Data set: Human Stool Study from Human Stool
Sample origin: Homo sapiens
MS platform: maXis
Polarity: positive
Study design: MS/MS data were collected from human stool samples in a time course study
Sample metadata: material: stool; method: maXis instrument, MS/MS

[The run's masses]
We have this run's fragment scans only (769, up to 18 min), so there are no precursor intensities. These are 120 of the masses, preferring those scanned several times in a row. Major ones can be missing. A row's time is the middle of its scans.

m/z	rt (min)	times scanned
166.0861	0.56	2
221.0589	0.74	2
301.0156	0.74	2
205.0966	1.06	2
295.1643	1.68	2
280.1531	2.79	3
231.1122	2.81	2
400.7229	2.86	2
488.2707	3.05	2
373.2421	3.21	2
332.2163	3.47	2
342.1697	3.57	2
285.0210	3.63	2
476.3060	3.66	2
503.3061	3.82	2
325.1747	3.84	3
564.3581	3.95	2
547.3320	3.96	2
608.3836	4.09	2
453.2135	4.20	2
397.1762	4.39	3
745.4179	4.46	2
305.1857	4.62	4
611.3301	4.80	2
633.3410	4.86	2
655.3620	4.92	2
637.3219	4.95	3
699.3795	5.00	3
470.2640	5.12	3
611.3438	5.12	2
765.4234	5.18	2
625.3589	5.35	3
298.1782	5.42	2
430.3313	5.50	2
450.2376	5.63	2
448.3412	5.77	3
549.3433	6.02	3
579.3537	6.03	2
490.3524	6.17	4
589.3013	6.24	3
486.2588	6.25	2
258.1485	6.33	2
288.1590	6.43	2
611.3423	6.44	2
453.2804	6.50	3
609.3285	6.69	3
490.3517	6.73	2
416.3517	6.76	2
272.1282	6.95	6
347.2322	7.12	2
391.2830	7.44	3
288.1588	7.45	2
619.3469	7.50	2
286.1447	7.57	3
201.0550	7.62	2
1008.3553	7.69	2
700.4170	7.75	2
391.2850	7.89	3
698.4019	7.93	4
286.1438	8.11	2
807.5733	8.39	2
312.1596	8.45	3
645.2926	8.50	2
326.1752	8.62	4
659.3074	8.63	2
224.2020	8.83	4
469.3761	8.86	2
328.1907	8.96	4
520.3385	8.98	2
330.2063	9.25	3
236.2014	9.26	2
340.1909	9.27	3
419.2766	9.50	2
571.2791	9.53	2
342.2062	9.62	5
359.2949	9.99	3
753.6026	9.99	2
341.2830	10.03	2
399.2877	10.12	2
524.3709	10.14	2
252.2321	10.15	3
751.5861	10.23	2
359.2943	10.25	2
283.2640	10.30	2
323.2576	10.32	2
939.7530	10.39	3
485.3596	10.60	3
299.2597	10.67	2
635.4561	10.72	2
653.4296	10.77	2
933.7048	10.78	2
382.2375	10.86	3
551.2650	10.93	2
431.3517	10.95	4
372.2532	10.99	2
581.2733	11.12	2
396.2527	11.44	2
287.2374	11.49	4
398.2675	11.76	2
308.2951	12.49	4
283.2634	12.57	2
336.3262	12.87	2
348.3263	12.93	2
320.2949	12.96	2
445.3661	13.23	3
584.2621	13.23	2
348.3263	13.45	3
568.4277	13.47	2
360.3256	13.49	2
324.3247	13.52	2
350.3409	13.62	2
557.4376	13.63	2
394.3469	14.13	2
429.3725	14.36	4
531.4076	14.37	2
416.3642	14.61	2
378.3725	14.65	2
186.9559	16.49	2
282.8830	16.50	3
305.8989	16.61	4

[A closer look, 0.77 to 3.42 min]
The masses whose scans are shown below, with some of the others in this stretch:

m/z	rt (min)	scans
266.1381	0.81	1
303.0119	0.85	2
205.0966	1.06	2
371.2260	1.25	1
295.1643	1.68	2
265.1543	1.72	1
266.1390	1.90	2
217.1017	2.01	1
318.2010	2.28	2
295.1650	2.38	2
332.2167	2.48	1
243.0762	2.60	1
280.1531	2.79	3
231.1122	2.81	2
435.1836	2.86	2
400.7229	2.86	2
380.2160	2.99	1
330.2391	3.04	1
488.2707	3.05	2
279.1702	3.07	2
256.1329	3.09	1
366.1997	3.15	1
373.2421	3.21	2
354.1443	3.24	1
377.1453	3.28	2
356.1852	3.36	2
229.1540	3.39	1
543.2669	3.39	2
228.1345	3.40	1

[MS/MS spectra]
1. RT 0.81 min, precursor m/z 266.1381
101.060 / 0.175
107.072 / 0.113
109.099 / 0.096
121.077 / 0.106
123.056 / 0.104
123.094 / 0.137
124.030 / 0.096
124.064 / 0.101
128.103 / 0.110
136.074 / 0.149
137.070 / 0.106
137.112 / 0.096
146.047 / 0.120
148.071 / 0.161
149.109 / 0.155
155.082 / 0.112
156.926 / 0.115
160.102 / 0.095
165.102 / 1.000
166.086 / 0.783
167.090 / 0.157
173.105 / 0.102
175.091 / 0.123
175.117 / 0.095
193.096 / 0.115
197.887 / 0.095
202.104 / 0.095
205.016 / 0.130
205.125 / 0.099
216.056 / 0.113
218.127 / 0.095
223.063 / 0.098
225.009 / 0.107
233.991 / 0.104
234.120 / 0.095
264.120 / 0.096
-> Ion formula probably C14H20NO4+. Much of the strong signal is not assigned to this ion.

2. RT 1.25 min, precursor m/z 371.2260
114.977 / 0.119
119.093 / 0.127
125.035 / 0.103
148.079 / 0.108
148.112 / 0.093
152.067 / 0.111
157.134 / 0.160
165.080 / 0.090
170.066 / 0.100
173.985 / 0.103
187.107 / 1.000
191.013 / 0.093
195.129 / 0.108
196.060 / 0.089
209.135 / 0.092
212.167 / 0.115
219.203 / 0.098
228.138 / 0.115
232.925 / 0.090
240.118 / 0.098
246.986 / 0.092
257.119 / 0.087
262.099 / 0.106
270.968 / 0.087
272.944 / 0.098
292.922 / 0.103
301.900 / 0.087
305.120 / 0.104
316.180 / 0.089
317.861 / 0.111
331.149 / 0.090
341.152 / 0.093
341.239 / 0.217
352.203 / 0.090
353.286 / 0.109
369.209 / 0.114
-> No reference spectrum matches. No formula scored well. By mass alone: 157.134 C8H17N2O+, 148.112 C10H14N+.

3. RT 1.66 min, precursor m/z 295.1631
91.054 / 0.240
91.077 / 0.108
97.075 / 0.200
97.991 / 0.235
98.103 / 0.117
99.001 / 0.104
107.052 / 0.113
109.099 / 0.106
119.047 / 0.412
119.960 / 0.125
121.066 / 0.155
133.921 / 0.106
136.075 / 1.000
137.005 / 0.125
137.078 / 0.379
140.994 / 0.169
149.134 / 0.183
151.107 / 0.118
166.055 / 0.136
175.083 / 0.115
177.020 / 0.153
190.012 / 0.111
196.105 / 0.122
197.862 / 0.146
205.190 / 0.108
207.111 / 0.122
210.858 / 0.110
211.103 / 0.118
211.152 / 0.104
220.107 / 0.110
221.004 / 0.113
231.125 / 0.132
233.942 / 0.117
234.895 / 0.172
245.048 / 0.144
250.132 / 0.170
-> Composition C15H23N2O4+; not identified further. This scan alone may not settle the call. Much of the strong signal is not assigned to this ion.

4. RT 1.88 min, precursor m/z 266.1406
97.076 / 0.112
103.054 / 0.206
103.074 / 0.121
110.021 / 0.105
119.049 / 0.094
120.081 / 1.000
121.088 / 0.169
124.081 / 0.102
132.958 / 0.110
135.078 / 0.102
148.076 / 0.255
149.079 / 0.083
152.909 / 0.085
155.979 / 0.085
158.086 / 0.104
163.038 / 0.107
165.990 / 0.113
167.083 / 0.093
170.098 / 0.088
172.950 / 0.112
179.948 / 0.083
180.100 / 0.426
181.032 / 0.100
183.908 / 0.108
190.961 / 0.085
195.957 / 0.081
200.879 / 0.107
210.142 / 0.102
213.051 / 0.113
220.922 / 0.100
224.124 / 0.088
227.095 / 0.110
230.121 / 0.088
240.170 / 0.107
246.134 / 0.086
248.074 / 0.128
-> Ion formula probably C14H20NO4+. This scan alone may not settle the call. Much of the strong signal is not assigned to this ion.

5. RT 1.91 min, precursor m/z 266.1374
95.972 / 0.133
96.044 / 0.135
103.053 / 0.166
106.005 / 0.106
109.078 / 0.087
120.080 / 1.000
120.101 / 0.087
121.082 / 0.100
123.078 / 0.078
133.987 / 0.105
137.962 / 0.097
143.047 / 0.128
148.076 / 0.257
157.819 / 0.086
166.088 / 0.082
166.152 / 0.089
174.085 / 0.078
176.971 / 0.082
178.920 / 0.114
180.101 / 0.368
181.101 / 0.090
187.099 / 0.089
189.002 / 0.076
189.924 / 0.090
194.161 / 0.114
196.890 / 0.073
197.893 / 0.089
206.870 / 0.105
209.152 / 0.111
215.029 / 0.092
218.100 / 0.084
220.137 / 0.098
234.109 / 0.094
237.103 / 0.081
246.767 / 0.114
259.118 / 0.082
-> Ion formula probably C14H20NO4+. Estimated probability 0.56.
Peaks: 96.044 = C5H6NO+ (C9H14O3 lost); 103.053 = C8H7+ (C6H13NO4 lost); 120.080 = C8H10N+ (C6H10O4 lost); 120.101 = C5H14NO2+ (C9H6O2 lost); 148.076 = C9H10NO+ (C5H10O3 lost); 180.101 = C10H14NO2+ (C4H6O2 lost)

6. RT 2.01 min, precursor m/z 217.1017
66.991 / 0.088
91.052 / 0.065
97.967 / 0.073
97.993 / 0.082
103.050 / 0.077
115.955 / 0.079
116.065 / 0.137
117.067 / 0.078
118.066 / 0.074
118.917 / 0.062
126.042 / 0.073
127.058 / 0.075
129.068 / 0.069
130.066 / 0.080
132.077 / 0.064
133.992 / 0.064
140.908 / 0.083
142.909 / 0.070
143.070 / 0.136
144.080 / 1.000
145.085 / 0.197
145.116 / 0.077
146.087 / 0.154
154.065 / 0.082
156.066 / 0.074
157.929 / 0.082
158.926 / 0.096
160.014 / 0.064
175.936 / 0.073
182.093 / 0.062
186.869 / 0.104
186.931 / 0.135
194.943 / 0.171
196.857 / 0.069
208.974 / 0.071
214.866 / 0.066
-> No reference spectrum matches. No formula scored well.

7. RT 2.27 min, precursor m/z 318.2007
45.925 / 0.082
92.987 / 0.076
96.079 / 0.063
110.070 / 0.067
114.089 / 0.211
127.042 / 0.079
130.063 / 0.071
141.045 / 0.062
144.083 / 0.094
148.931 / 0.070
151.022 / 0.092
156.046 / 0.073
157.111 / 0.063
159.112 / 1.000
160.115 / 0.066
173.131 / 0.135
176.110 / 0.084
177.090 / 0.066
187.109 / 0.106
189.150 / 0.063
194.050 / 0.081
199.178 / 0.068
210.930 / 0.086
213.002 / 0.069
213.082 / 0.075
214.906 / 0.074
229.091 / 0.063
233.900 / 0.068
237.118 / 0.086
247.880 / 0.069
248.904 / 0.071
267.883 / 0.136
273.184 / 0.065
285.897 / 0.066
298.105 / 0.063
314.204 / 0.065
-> Ion C14H28N3O5+, likely [M+H]+ of C14H27N3O5; structure open. This scan alone may not settle the call. Estimated probability 0.70.
Peaks: 96.079 = C6H10N+; 110.070 = C5H8N3+; 141.045 = C9H5N2+; 159.112 = C7H15N2O2+ (C7H13NO3 lost); 173.131 = C13H17+; 177.090 = C11H13O2+; 187.109 = C11H13N3+•
Possible structures for C14H27N3O5 [M+H]+ (probability): Ser-Val-Leu, CC(C)CC(NC(=O)C(NC(=O)C(N)CO)C(C)C)C(=O)O: 6%; Val-Ser-Ile, CCC(C)C(NC(=O)C(CO)NC(=O)C(N)C(C)C)C(=O)O: 5%; Ser-Val-Ile, CCC(C)C(NC(=O)C(NC(=O)C(N)CO)C(C)C)C(=O)O: 5%; not listed: 84%

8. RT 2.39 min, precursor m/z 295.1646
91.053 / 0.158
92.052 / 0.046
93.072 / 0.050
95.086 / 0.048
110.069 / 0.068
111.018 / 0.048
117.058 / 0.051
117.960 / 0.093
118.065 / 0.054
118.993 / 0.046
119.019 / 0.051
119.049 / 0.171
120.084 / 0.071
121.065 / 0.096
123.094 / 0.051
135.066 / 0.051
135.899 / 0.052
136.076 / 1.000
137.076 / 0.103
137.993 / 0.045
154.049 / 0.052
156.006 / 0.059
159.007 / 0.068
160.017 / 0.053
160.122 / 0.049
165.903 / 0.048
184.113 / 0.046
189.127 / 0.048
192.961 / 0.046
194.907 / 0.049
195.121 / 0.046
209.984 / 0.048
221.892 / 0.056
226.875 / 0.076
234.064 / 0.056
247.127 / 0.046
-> Ion C15H23N2O4+, likely [M+H]+ of C15H22N2O4; structure open. Estimated probability 0.89.
Peaks: 91.053 = C7H7+; 95.086 = C7H11+; 111.018 = C4H3N2O2+ (C11H20O2 lost); 118.065 = C8H8N+ (C7H15NO4 lost); 119.049 = C8H7O+ (C7H16N2O3 lost); 121.065 = C8H9O+ (C7H14N2O3 lost); 135.066 = C5H11O4+ (C10H12N2 lost); 136.076 = C8H10NO+ (C7H13NO3 lost); 154.049 = C7H8NO3+ (C8H15NO lost); 184.113 = C13H14N+; 189.127 = C13H17O+ (C2H6N2O3 lost)

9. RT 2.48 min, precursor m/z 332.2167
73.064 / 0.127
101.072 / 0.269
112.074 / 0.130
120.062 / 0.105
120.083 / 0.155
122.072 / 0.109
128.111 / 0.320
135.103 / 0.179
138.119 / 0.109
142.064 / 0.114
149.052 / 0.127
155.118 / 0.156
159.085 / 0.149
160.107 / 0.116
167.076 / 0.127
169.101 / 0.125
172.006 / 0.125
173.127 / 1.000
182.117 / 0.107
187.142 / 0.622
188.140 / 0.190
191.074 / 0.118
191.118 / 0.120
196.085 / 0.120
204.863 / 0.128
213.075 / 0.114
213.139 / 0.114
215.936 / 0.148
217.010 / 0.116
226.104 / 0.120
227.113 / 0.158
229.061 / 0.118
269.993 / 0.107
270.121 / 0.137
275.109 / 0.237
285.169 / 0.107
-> Composition C15H30N3O5+; not identified further. This scan alone may not settle the call.

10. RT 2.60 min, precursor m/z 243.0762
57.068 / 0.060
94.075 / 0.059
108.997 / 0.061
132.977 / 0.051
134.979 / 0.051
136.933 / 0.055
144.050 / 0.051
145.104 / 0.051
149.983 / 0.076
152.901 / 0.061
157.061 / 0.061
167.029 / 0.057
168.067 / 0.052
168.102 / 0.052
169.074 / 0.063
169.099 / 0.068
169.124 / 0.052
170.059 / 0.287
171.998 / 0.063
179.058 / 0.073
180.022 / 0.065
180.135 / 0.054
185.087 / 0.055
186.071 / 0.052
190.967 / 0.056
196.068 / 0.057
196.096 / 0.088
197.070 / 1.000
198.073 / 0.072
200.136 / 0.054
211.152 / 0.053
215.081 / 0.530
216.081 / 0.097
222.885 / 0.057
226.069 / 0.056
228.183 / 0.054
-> Ion C13H11N2O3+, likely [M+H]+ of C13H10N2O3; structure open. Estimated probability 0.81.
Peaks: 169.074 = C11H9N2+ (C2H2O3 lost); 170.059 = C11H8NO+ (C2H3NO2 lost); 197.070 = C12H9N2O+ (CH2O2 lost); 215.081 = C12H11N2O2+ (CO lost)
Possible structures for C13H10N2O3 [M+H]+ (probability): 7-methoxy-9H-pyrido[3,4-b]indole-1-carboxylic acid, COc1ccc2c(c1)[nH]c1c(C(=O)O)nccc12: 11%; not listed: 89%

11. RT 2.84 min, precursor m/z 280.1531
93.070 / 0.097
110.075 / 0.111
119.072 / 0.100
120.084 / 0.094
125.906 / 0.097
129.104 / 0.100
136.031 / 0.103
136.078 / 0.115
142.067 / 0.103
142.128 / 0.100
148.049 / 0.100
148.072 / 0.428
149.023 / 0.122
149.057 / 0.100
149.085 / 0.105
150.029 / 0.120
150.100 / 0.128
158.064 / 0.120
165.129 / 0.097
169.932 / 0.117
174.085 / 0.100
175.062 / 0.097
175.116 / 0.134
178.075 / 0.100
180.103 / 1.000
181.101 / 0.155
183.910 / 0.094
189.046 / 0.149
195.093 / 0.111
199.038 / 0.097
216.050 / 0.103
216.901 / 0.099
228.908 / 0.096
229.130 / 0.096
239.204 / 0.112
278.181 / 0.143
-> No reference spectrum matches. Formula candidates: C15H22NO4+ 0.27. By mass alone: 93.070 C7H9+.

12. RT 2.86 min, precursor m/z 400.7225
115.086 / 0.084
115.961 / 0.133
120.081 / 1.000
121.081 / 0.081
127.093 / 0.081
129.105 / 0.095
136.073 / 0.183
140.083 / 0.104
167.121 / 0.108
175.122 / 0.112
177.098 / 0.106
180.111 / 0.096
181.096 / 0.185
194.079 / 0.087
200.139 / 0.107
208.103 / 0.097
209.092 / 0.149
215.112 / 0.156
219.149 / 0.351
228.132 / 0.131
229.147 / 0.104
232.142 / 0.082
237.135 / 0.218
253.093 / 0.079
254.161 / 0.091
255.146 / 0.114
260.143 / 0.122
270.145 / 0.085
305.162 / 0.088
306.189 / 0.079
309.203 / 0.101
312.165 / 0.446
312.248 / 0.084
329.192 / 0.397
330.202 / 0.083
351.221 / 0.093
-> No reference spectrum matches. No formula scored well. By mass alone: 120.081 C8H10N+, 115.086 C5H11N2O+. Often a marker: 120.081 (phenylalanine immonium); isomers are possible.

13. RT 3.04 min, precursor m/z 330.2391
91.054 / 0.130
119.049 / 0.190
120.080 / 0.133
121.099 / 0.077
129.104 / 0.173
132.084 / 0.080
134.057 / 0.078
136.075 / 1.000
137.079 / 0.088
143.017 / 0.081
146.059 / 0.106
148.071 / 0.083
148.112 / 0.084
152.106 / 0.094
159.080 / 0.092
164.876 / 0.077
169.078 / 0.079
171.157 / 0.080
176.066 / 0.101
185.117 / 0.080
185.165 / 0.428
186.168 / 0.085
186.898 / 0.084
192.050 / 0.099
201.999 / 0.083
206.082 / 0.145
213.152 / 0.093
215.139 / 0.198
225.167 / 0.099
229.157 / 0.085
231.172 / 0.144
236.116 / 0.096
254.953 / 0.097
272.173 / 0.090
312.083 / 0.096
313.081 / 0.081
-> Ion formula probably C16H32N3O4+. This scan alone may not settle the call. Estimated probability 0.69.
Peaks: 91.054 = C7H7+; 119.049 = C8H7O+; 120.080 = C8H10N+; 134.057 = C3H8N3O3+ (C13H24O lost); 136.075 = C8H10NO+; 146.059 = C9H8NO+; 148.071 = C4H10N3O3+ (C12H22O lost); 148.112 = C10H14N+; 152.106 = C9H14NO+ (C7H18N2O3 lost); 159.080 = C11H11O+; 176.066 = C5H10N3O4+ (C11H22 lost); 185.117 = C10H17O3+ (C6H15N3O lost); 185.165 = C10H21N2O+ (C6H11NO3 lost); 215.139 = C10H19N2O3+ (C6H13NO lost); 231.172 = C14H21N3+•
Possible structures for C16H31N3O4 [M+H]+ (probability): Val-Val-Ile, CCC(C)C(NC(=O)C(NC(=O)C(N)C(C)C)C(C)C)C(=O)O: 14%; not listed: 86%

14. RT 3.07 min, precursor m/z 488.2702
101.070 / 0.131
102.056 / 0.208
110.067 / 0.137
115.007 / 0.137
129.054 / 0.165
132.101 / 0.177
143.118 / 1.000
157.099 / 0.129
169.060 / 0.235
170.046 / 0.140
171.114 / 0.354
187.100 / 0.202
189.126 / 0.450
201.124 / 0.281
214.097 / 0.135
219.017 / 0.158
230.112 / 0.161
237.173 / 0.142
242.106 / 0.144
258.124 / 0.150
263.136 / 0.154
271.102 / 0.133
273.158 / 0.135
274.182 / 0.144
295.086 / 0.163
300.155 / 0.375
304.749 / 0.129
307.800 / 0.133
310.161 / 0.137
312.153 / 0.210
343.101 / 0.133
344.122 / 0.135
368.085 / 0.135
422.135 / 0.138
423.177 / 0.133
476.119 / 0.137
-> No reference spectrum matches. No formula scored well. By mass alone: 143.118 C7H15N2O+, 101.070 C4H9N2O+.

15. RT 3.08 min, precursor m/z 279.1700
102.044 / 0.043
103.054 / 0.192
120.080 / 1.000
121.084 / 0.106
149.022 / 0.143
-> [M+H]+ of C15H22N2O3; a weak lead is 2-[[(2S)-2-amino-3-phenylpropanoyl]amino]hexanoic acid, CCCCC(NC(=O)C(N)Cc1ccccc1)C(=O)O or something close to it. Estimated probability 0.52.
Peaks: 103.054 = C8H7+ (C7H16N2O3 lost); 120.080 = C8H10N+ (C7H13NO3 lost); 149.022 = C8H5O3+ (C7H18N2 lost)

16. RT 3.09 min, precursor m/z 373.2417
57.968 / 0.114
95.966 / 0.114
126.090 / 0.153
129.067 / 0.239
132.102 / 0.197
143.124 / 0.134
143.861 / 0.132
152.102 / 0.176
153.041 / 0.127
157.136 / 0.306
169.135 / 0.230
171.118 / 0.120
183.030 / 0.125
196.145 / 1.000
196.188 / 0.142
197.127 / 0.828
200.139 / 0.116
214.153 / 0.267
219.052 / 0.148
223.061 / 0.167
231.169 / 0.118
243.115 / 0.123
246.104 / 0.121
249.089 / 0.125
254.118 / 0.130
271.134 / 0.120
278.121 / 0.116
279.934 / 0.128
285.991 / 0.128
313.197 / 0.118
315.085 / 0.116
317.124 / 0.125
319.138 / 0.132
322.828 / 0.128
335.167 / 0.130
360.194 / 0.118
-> Ion formula probably C17H33N4O5+. This scan alone may not settle the call.

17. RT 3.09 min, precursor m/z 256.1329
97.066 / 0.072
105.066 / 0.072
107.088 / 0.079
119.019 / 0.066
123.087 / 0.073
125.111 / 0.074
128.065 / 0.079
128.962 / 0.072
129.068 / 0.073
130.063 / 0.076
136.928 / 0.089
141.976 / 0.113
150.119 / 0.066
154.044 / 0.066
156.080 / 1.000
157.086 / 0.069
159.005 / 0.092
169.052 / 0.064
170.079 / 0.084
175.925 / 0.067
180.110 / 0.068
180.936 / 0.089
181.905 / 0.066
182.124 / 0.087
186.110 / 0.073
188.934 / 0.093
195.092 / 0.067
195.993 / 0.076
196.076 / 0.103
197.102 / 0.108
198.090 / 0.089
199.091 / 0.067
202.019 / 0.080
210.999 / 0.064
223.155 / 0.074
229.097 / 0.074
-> Ion C16H18NO2+, likely [M+H]+ of C16H17NO2; structure open. Estimated probability 0.81.
Peaks: 156.080 = C11H10N+ (C5H8O2 lost); 196.076 = C13H10NO+ (C3H8O lost); 198.090 = C13H12NO+ (C3H6O lost)
Possible structures for C16H17NO2 [M+H]+ (probability): tert-butyl (NE)-N-(naphthalen-1-ylmethylidene)carbamate, CC(C)(C)OC(=O)N=Cc1cccc2ccccc12: 32%; not listed: 68%

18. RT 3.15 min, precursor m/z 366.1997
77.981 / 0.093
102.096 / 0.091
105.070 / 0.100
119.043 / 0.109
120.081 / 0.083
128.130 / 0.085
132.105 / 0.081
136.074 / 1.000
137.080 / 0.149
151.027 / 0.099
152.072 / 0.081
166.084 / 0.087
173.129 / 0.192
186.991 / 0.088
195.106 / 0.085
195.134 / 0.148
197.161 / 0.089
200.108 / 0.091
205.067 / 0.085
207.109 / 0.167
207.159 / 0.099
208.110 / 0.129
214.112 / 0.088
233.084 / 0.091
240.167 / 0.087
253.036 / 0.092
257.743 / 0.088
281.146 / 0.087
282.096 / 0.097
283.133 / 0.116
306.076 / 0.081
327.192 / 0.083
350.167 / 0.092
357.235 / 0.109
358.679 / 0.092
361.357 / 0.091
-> Ion C18H28N3O5+, likely [M+H]+ of C18H27N3O5; structure open. This scan alone may not settle the call. Estimated probability 0.85.
Peaks: 105.070 = C8H9+; 120.081 = C8H10N+; 136.074 = C8H10NO+; 173.129 = C8H17N2O2+ (C10H11NO3 lost); 195.134 = C7H19N2O4+ (C11H9NO lost); 200.108 = C13H14NO+ (C5H14N2O4 lost); 207.159 = C10H23O4+ (C8H5N3O lost); 208.110 = C12H16O3+•; 327.192 = C16H27N2O5+ (C2HN lost)
Possible structures for C18H27N3O5 [M+H]+ (probability): Tyr-Ala-Leu, CC(C)CC(NC(=O)C(C)NC(=O)C(N)Cc1ccc(O)cc1)C(=O)O: 7%; Ala-Tyr-Leu, CC(C)CC(NC(=O)C(Cc1ccc(O)cc1)NC(=O)C(C)N)C(=O)O: 5%; Ala-Tyr-Ile, CCC(C)C(NC(=O)C(Cc1ccc(O)cc1)NC(=O)C(C)N)C(=O)O: 3%; not listed: 85%

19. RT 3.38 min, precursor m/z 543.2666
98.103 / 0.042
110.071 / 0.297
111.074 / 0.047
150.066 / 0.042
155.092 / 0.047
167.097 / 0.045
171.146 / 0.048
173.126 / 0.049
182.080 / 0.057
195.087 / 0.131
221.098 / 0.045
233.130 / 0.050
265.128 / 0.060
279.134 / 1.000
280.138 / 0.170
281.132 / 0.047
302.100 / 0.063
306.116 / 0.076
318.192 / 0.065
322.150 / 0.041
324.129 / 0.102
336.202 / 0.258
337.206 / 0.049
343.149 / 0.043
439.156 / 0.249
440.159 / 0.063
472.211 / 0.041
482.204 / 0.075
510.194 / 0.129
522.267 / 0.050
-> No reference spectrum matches. Formula candidates: C27H40N2NaO8+ 0.09.

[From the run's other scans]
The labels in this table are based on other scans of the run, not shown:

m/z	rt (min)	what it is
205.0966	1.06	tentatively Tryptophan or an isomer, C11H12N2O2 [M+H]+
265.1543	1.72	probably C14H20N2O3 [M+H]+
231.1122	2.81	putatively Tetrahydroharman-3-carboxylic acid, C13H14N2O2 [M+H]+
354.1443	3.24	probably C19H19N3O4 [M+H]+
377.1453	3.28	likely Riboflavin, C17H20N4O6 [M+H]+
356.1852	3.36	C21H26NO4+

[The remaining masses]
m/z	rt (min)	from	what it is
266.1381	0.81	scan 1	tentatively C14H20NO4+ (the spectrum may be mixed)
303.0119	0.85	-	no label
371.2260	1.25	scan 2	no label
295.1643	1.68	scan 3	probably C15H23N2O4+ (the spectrum may be mixed)
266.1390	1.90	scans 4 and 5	tentatively C14H20NO4+ (the spectrum may be mixed)
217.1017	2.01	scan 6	no label
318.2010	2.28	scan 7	probably C14H27N3O5 [M+H]+
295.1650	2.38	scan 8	probably C15H22N2O4 [M+H]+
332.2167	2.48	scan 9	probably C15H30N3O5+
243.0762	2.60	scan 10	probably C13H10N2O3 [M+H]+
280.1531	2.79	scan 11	no label
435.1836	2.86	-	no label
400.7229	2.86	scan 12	no label
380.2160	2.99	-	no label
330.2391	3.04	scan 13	tentatively C16H32N3O4+
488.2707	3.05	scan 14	no label
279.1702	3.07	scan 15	tentatively 2-[[(2S)-2-amino-3-phenylpropanoyl]amino]hexanoic acid or an isomer, C15H22N2O3 [M+H]+
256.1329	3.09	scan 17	probably C16H17NO2 [M+H]+
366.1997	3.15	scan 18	probably C18H27N3O5 [M+H]+
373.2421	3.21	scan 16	tentatively C17H33N4O5+
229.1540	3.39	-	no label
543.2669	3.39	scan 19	no label
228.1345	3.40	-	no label